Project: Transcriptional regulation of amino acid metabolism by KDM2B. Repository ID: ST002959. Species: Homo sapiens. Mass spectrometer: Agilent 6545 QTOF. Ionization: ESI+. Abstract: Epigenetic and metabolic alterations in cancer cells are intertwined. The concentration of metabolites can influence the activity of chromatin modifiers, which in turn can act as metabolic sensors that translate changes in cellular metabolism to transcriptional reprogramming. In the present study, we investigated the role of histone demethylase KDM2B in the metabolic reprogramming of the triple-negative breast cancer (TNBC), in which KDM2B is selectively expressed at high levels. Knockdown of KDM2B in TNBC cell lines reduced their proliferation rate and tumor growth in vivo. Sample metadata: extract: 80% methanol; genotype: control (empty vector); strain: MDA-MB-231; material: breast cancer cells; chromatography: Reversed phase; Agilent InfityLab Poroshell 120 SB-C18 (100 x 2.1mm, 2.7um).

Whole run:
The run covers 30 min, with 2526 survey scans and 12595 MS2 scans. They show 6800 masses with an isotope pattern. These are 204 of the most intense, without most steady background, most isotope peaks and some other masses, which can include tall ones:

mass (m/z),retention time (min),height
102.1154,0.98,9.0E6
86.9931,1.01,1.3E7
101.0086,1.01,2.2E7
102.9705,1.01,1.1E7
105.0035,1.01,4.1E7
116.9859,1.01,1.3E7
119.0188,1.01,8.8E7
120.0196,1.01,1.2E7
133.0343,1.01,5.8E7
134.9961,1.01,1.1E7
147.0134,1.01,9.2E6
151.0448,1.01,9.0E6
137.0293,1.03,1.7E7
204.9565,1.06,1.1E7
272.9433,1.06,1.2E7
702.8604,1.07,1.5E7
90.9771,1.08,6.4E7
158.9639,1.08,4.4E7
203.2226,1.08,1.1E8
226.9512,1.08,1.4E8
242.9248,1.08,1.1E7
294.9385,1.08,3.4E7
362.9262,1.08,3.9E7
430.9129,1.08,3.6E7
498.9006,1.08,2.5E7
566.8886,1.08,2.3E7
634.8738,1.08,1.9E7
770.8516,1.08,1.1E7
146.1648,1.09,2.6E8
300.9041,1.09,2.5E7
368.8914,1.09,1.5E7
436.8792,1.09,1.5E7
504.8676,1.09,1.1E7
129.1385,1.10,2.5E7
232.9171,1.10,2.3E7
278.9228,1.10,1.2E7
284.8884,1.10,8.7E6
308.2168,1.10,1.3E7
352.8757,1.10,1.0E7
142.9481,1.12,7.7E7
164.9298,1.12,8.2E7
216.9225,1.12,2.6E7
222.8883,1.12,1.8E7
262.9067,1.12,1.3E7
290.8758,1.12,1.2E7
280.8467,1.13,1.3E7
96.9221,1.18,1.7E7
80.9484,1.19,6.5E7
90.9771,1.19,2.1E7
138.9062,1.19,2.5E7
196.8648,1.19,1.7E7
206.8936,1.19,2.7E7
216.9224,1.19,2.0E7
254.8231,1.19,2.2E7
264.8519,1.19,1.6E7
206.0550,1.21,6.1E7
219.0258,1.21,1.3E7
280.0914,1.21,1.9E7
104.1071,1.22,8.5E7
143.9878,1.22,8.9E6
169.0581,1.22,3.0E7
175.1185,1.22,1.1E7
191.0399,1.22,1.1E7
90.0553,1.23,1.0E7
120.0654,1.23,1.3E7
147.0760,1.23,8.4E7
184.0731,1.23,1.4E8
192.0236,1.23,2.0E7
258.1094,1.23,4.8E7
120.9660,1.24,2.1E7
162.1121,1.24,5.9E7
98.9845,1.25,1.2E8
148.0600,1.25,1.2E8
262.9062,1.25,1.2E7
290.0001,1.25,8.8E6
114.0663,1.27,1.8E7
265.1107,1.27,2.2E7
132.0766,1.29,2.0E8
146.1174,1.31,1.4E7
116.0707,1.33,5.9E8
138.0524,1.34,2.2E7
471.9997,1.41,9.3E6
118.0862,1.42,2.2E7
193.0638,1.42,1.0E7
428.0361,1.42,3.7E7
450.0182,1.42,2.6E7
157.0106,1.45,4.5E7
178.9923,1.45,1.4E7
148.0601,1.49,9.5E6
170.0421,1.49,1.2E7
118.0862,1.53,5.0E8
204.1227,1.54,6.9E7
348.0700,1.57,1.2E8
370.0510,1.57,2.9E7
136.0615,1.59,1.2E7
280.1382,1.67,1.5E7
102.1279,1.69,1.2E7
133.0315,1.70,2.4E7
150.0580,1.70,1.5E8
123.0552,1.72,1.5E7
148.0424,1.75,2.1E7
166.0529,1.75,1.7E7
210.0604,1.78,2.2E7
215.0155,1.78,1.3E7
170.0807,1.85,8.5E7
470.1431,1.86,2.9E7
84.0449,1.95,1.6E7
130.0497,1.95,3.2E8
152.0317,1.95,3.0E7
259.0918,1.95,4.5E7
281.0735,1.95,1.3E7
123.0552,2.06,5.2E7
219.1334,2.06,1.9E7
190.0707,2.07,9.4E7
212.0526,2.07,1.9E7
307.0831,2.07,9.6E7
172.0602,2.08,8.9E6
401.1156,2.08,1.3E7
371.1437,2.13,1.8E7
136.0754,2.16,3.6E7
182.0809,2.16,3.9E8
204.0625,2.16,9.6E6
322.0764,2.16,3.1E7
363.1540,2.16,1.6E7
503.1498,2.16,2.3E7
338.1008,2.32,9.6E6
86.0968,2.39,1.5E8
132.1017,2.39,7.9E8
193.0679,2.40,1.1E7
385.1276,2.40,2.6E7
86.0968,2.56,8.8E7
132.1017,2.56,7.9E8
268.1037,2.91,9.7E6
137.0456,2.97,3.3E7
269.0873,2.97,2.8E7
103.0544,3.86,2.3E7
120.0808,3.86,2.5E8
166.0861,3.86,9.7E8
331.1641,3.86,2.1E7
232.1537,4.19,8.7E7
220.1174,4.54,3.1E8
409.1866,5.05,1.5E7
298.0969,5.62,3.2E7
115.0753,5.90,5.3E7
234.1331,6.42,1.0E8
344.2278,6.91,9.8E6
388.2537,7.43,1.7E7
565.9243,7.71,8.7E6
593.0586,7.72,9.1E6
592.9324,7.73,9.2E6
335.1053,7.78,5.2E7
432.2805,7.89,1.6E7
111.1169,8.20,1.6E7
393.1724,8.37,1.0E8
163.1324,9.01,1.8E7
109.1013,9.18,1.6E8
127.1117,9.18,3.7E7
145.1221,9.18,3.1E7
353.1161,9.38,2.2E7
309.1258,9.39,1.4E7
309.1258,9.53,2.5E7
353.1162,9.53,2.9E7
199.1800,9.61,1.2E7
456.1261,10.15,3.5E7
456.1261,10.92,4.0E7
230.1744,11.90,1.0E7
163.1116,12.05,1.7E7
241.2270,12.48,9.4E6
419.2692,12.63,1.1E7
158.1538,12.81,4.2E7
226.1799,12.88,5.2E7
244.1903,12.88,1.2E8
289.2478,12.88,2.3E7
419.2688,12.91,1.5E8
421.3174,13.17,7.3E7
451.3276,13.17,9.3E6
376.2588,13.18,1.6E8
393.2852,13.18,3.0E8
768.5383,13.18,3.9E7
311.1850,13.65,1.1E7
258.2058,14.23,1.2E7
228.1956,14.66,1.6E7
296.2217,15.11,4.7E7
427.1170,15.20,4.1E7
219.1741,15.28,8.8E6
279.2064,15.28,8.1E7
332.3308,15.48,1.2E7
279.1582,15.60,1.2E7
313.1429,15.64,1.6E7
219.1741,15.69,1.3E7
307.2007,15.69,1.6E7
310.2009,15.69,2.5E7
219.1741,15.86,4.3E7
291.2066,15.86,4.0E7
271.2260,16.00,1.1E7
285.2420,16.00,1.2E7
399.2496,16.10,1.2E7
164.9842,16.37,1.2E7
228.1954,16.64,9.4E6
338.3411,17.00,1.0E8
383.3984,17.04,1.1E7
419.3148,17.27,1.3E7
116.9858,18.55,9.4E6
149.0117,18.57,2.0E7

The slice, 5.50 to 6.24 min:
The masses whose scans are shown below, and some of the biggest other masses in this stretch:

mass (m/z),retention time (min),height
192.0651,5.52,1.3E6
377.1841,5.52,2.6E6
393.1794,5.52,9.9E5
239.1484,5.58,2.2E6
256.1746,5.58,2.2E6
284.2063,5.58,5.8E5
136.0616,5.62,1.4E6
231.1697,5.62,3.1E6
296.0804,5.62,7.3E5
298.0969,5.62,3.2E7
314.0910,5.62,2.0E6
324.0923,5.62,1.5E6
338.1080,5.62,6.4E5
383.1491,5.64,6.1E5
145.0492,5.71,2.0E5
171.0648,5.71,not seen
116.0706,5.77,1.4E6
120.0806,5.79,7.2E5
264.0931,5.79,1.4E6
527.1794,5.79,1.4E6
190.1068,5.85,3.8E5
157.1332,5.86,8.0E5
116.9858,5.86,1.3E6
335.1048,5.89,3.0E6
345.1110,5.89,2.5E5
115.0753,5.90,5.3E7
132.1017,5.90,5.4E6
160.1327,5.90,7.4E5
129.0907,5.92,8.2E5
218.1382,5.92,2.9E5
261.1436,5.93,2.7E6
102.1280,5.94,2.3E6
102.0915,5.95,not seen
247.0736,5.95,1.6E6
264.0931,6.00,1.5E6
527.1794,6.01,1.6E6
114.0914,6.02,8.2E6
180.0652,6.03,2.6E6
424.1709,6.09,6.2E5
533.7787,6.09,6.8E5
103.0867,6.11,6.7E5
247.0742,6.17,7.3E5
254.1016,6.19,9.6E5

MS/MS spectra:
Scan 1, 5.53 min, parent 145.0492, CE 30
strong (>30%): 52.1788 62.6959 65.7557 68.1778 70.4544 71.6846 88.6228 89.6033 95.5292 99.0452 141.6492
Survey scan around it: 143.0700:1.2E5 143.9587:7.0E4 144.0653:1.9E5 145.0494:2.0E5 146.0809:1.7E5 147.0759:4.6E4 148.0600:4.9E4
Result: The ion is C6H9O4+. This scan alone may not settle the call. Much of the strong signal is not assigned to this ion.

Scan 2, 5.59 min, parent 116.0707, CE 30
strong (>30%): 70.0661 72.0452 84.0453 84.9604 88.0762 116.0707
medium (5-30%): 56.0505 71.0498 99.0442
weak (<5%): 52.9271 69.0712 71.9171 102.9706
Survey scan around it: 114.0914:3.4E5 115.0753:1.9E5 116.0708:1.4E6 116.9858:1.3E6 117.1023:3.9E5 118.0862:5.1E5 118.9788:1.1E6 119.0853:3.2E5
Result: Ion C5H10NO2+, likely [M+H]+ of C5H9NO2; structure open. Estimated probability 0.77.
Assigned peaks:
- m/z 56.0505 C3H6N+ loss of C2H4O2
- m/z 70.0661 C4H8N+ loss of CH2O2
- m/z 71.0498 C4H7O+ loss of CH3NO
- m/z 72.0452 C3H6NO+ loss of C2H4O
- m/z 84.0453 C4H6NO+ loss of CH4O
- m/z 88.0762 C4H10NO+ loss of CO
- m/z 99.0442 C5H7O2+ loss of NH3
- m/z 116.0707 precursor

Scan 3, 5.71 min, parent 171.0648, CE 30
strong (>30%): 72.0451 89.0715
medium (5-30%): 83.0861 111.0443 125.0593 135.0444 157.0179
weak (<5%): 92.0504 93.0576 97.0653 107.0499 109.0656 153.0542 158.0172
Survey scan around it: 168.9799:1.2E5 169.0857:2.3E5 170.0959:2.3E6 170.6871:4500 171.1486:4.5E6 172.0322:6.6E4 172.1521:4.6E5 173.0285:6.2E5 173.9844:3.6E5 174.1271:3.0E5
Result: Ion C8H11O4+, likely [M+H]+ of C8H10O4; structure open.

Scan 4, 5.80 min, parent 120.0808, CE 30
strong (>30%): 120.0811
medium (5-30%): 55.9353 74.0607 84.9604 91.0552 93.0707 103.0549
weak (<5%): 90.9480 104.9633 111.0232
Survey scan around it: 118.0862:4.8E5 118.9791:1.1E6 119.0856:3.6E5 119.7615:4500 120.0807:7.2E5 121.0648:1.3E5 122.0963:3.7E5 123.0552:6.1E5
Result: The ion is C8H10N+. Estimated probability 1.00.
Assigned peaks:
- m/z 91.0552 C7H7+ loss of CH3N
- m/z 93.0707 C7H9+ loss of HCN
- m/z 103.0549 C8H7+ loss of NH3
- m/z 120.0811 precursor

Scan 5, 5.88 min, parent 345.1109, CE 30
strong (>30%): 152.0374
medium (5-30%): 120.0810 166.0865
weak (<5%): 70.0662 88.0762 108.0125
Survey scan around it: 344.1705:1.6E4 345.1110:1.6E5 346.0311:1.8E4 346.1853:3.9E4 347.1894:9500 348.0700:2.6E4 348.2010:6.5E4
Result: Ion C14H21N2O6S+, likely [M+H]+ of C14H20N2O6S; structure open. Estimated probability 0.99. Class: Carboxylic acids and derivatives.
Possible structures for C14H20N2O6S [M+H]+ (probability):
- CC(NCCS(=O)(=O)O)C(=O)NC(Cc1ccccc1)C(=O)O (in silico) (0.21)
- none of these (0.79)
Assigned peaks:
- m/z 120.0810 C8H10N+
- m/z 166.0865 C9H12NO2+

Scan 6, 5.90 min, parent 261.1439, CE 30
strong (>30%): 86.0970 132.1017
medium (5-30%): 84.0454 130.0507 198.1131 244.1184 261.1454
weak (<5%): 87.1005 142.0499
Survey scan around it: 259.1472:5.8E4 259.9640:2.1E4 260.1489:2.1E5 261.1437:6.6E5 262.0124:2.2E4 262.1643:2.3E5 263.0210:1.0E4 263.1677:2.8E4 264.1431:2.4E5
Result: Neutral formula C11H20N2O5 ([M+H]+); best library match gamma-Glutamylleucine, SMILES CC(C)CC(N=C(O)CCC(N)C(=O)O)C(=O)O. Isomers are not excluded. (Carboxylic acids and derivatives).
Assigned peaks:
- m/z 84.0454 C4H6NO+
- m/z 86.0970 C5H12N+
- m/z 130.0507 C5H8NO3+
- m/z 132.1017 C6H14NO2+
- m/z 142.0499 C6H8NO3+
- m/z 198.1131 C10H16NO3+ loss of CH5NO2
- m/z 244.1184 C11H18NO5+ loss of NH3
- m/z 261.1454 precursor

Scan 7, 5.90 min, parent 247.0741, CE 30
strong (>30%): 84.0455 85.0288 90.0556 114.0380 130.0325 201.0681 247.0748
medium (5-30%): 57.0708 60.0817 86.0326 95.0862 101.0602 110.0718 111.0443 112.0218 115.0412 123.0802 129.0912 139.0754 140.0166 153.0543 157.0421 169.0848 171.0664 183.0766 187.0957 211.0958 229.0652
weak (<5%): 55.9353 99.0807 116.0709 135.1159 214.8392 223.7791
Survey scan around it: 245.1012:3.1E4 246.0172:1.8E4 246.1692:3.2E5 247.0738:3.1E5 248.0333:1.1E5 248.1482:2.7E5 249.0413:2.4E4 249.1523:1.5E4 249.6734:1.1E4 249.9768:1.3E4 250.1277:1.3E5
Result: The ion is C9H15N2O4S+. Estimated probability 0.96. Class: Carboxylic acids and derivatives.
Assigned peaks:
- m/z 57.0708 C4H9+
- m/z 60.0817 C3H10N+
- m/z 84.0455 C4H6NO+
- m/z 85.0288 C4H5O2+
- m/z 90.0556 C3H8NO2+
- m/z 95.0862 C7H11+
- m/z 99.0807 C6H11O+
- m/z 101.0602 C5H9O2+
- m/z 111.0443 C6H7O2+
- m/z 112.0218 C5H6NS+
- m/z 114.0380 C5H8NS+
- m/z 116.0709 C5H10NO2+
- m/z 123.0802 C8H11O+
- m/z 129.0912 C7H13O2+
- m/z 130.0325 C5H8NOS+
- m/z 139.0754 C8H11O2+
- m/z 140.0166 C6H6NOS+
- m/z 153.0543 C8H9O3+ loss of CH6N2OS
- m/z 171.0664 C8H11O4+ loss of CH4N2S
- m/z 183.0766 C8H11N2O3+ loss of CH4OS
- m/z 229.0652 C9H13N2O3S+ loss of H2O
- m/z 247.0748 precursor

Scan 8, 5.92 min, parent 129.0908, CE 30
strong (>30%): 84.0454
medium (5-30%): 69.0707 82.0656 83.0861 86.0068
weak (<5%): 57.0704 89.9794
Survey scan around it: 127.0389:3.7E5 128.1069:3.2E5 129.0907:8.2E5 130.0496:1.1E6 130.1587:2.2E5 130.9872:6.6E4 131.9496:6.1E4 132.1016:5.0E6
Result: Ion C7H13O2+, likely [M+H]+ of C7H12O2; structure open. Much of the strong signal is not assigned to this ion.

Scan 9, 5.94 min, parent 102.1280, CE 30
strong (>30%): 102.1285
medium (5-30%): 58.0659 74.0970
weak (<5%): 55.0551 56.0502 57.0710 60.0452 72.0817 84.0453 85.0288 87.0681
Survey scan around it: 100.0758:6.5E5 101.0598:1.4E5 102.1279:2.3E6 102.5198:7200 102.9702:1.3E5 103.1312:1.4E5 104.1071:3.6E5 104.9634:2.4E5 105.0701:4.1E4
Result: Ion C6H16N+, likely [M+H]+ of C6H15N; structure open. Estimated probability 0.97. Class: Organonitrogen compounds.
Possible structures for C6H15N [M+H]+ (probability):
- Triethylamine, CCN(CC)CC (0.52)
- hexylamine, CCCCCCN (0.05)
- none of these (0.43)
Assigned peaks:
- m/z 57.0710 C4H9+ loss of C2H7N
- m/z 58.0659 C3H8N+ loss of C3H8
- m/z 72.0817 C4H10N+ loss of C2H6
- m/z 74.0970 C4H12N+ loss of C2H4
- m/z 102.1285 precursor

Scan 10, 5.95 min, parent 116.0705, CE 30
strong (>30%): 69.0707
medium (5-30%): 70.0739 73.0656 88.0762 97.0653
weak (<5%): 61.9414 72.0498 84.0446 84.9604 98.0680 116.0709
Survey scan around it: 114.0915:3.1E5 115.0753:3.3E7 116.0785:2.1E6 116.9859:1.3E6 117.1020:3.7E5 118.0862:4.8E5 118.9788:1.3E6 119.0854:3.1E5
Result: The ion is C5H10NO2+.

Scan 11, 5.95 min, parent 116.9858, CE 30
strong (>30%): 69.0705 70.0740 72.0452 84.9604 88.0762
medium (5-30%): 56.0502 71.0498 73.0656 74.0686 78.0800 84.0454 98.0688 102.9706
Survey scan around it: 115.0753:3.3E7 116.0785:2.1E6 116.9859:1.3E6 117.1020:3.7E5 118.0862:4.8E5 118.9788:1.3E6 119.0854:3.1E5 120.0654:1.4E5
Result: Neutral losses: CH4O to 84.9604.

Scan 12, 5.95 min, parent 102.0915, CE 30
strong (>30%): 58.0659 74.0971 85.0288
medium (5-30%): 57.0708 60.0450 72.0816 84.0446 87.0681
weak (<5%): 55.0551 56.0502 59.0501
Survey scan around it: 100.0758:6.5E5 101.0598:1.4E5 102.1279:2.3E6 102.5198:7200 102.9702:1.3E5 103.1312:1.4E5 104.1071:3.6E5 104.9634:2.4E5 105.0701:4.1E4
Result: The ion is C5H12NO+. Estimated probability 0.93.
Assigned peaks:
- m/z 55.0551 C4H7+ loss of CH5NO
- m/z 56.0502 C3H6N+ loss of C2H6O
- m/z 57.0708 C4H9+ loss of CH3NO
- m/z 58.0659 C3H8N+ loss of C2H4O
- m/z 60.0450 C2H6NO+ loss of C3H6
- m/z 72.0816 C4H10N+ loss of CH2O
- m/z 74.0971 C4H12N+ loss of CO

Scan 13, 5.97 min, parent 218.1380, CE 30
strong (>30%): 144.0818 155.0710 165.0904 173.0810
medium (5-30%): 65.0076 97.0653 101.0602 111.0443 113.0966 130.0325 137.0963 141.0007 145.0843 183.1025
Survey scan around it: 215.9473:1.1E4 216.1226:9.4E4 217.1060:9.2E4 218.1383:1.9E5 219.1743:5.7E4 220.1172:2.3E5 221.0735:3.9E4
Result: Ion C10H20NO4+, likely [M+NH4]+ of C10H16O4; structure open.

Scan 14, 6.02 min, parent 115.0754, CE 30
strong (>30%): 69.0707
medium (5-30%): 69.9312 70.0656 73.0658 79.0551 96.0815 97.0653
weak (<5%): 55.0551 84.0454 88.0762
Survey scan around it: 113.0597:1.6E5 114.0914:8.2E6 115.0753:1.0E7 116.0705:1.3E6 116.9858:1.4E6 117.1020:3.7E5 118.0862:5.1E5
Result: Ion C6H11O2+, likely [M+H]+ of C6H10O2; structure open. Estimated probability 0.96. Class: Lactones.
Assigned peaks:
- m/z 69.0707 C5H9+ loss of CH2O2
- m/z 73.0658 C4H9O+ loss of C2H2O
- m/z 79.0551 C6H7+ loss of 2 H2O
- m/z 97.0653 C6H9O+ loss of H2O

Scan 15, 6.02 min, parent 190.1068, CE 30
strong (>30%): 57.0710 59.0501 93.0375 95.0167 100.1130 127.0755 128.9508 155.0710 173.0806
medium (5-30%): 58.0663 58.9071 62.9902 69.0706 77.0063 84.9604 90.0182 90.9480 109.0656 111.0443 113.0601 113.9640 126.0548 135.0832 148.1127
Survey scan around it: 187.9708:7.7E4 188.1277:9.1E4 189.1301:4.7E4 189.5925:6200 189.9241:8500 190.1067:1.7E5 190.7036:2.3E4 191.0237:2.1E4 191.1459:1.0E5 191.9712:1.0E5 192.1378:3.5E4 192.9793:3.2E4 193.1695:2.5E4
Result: The ion is C8H16NO4+. Estimated probability 0.99.
Assigned peaks:
- m/z 57.0710 C4H9+
- m/z 59.0501 C3H7O+
- m/z 69.0706 C5H9+
- m/z 109.0656 C7H9O+
- m/z 111.0443 C6H7O2+
- m/z 113.0601 C6H9O2+ loss of C2H7NO2
- m/z 127.0755 C7H11O2+ loss of CH5NO2
- m/z 155.0710 C8H11O3+ loss of H2O + NH3
- m/z 173.0806 C8H13O4+ loss of NH3

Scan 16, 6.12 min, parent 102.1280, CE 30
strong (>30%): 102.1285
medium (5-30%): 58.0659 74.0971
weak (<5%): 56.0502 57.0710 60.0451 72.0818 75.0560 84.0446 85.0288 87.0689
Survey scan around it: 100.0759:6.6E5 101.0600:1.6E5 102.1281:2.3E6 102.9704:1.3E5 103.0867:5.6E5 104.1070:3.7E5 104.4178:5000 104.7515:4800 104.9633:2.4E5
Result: Ion C6H16N+, likely [M+H]+ of C6H15N; structure open. Estimated probability 0.96. Class: Organonitrogen compounds.
Possible structures for C6H15N [M+H]+ (probability):
- Triethylamine, CCN(CC)CC (0.51)
- hexylamine, CCCCCCN (0.05)
- none of these (0.44)
Assigned peaks:
- m/z 57.0710 C4H9+ loss of C2H7N
- m/z 58.0659 C3H8N+ loss of C3H8
- m/z 72.0818 C4H10N+ loss of C2H6
- m/z 74.0971 C4H12N+ loss of C2H4
- m/z 102.1285 precursor

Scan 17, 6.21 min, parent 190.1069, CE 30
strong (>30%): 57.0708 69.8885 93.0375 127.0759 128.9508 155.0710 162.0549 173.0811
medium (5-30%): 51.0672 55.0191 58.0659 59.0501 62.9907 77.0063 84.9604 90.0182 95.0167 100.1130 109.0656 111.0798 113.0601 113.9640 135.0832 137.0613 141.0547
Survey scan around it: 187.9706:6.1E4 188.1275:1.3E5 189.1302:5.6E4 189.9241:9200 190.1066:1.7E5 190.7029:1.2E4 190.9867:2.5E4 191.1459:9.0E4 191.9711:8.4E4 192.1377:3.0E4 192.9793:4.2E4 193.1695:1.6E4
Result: The ion is C8H16NO4+. Estimated probability 0.99.
Assigned peaks:
- m/z 57.0708 C4H9+
- m/z 59.0501 C3H7O+
- m/z 109.0656 C7H9O+
- m/z 113.0601 C6H9O2+ loss of C2H7NO2
- m/z 127.0759 C7H11O2+ loss of CH5NO2
- m/z 141.0547 C7H9O3+
- m/z 155.0710 C8H11O3+ loss of H2O + NH3
- m/z 173.0811 C8H13O4+ loss of NH3

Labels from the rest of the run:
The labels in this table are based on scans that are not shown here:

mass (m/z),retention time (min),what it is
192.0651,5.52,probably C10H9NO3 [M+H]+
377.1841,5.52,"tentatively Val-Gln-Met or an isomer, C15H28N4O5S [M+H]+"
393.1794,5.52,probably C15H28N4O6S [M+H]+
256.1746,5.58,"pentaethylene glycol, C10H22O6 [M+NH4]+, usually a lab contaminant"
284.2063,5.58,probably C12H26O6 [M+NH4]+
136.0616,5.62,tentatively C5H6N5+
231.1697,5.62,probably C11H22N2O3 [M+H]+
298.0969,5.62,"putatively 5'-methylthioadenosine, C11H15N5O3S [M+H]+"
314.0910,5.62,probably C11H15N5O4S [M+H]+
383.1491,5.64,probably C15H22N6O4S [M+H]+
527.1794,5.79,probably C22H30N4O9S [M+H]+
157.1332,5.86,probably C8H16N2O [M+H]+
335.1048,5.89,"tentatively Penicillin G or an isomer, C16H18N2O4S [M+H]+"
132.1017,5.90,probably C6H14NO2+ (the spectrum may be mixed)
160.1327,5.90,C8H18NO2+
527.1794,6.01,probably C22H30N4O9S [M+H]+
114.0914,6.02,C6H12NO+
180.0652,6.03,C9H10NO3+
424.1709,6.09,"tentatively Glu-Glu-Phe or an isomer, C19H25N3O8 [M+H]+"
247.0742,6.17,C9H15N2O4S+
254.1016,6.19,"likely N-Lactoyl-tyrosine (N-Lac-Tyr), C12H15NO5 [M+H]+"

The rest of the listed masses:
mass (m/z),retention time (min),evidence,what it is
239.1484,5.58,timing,"probably [M+H]+ of the molecule that gives 256.1746 (pentaethylene glycol), usually a lab contaminant"
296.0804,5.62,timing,probably [M+H-H2O]+ of the molecule that gives 314.0910 (C11H15N5O4S)
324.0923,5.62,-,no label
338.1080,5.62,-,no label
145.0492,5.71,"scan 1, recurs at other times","probably C6H9O4+ (the spectrum may be mixed) (perhaps background, or a peak's tail)"
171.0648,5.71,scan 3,"probably C8H10O4 [M+H]+ (not in the survey scan, so doubtful)"
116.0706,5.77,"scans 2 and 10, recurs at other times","probably C5H9NO2 [M+H]+ (perhaps background, or a peak's tail)"
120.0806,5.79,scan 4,C8H10N+
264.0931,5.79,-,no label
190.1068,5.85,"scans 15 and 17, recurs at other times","C8H16NO4+ (perhaps background, or a peak's tail)"
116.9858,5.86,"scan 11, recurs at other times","no label (perhaps background, or a peak's tail)"
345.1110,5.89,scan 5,probably C14H20N2O6S [M+H]+
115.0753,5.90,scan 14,probably C6H10O2 [M+H]+
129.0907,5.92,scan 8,probably C7H12O2 [M+H]+ (the spectrum may be mixed)
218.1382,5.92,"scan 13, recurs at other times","probably C10H16O4 [M+NH4]+ (perhaps background, or a peak's tail)"
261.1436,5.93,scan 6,"putatively gamma-Glutamylleucine or an isomer, C11H20N2O5 [M+H]+"
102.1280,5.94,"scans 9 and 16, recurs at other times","probably C6H15N [M+H]+ (perhaps background, or a peak's tail)"
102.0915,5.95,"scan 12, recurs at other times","C5H12NO+ (not in the survey scan, so doubtful) (perhaps background, or a peak's tail)"
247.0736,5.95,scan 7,C9H15N2O4S+
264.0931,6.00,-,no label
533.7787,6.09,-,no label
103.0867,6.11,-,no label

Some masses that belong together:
- At 5.58 min, 2 masses probably come from one molecule, pentaethylene glycol (C10H22O6), usually a lab contaminant: 256.1746 [M+NH4]+ and 239.1484 [M+H]+.
- At 5.62 min, 2 masses probably come from one molecule, C11H15N5O4S: 314.0910 [M+H]+ and 296.0804 [M+H-H2O]+.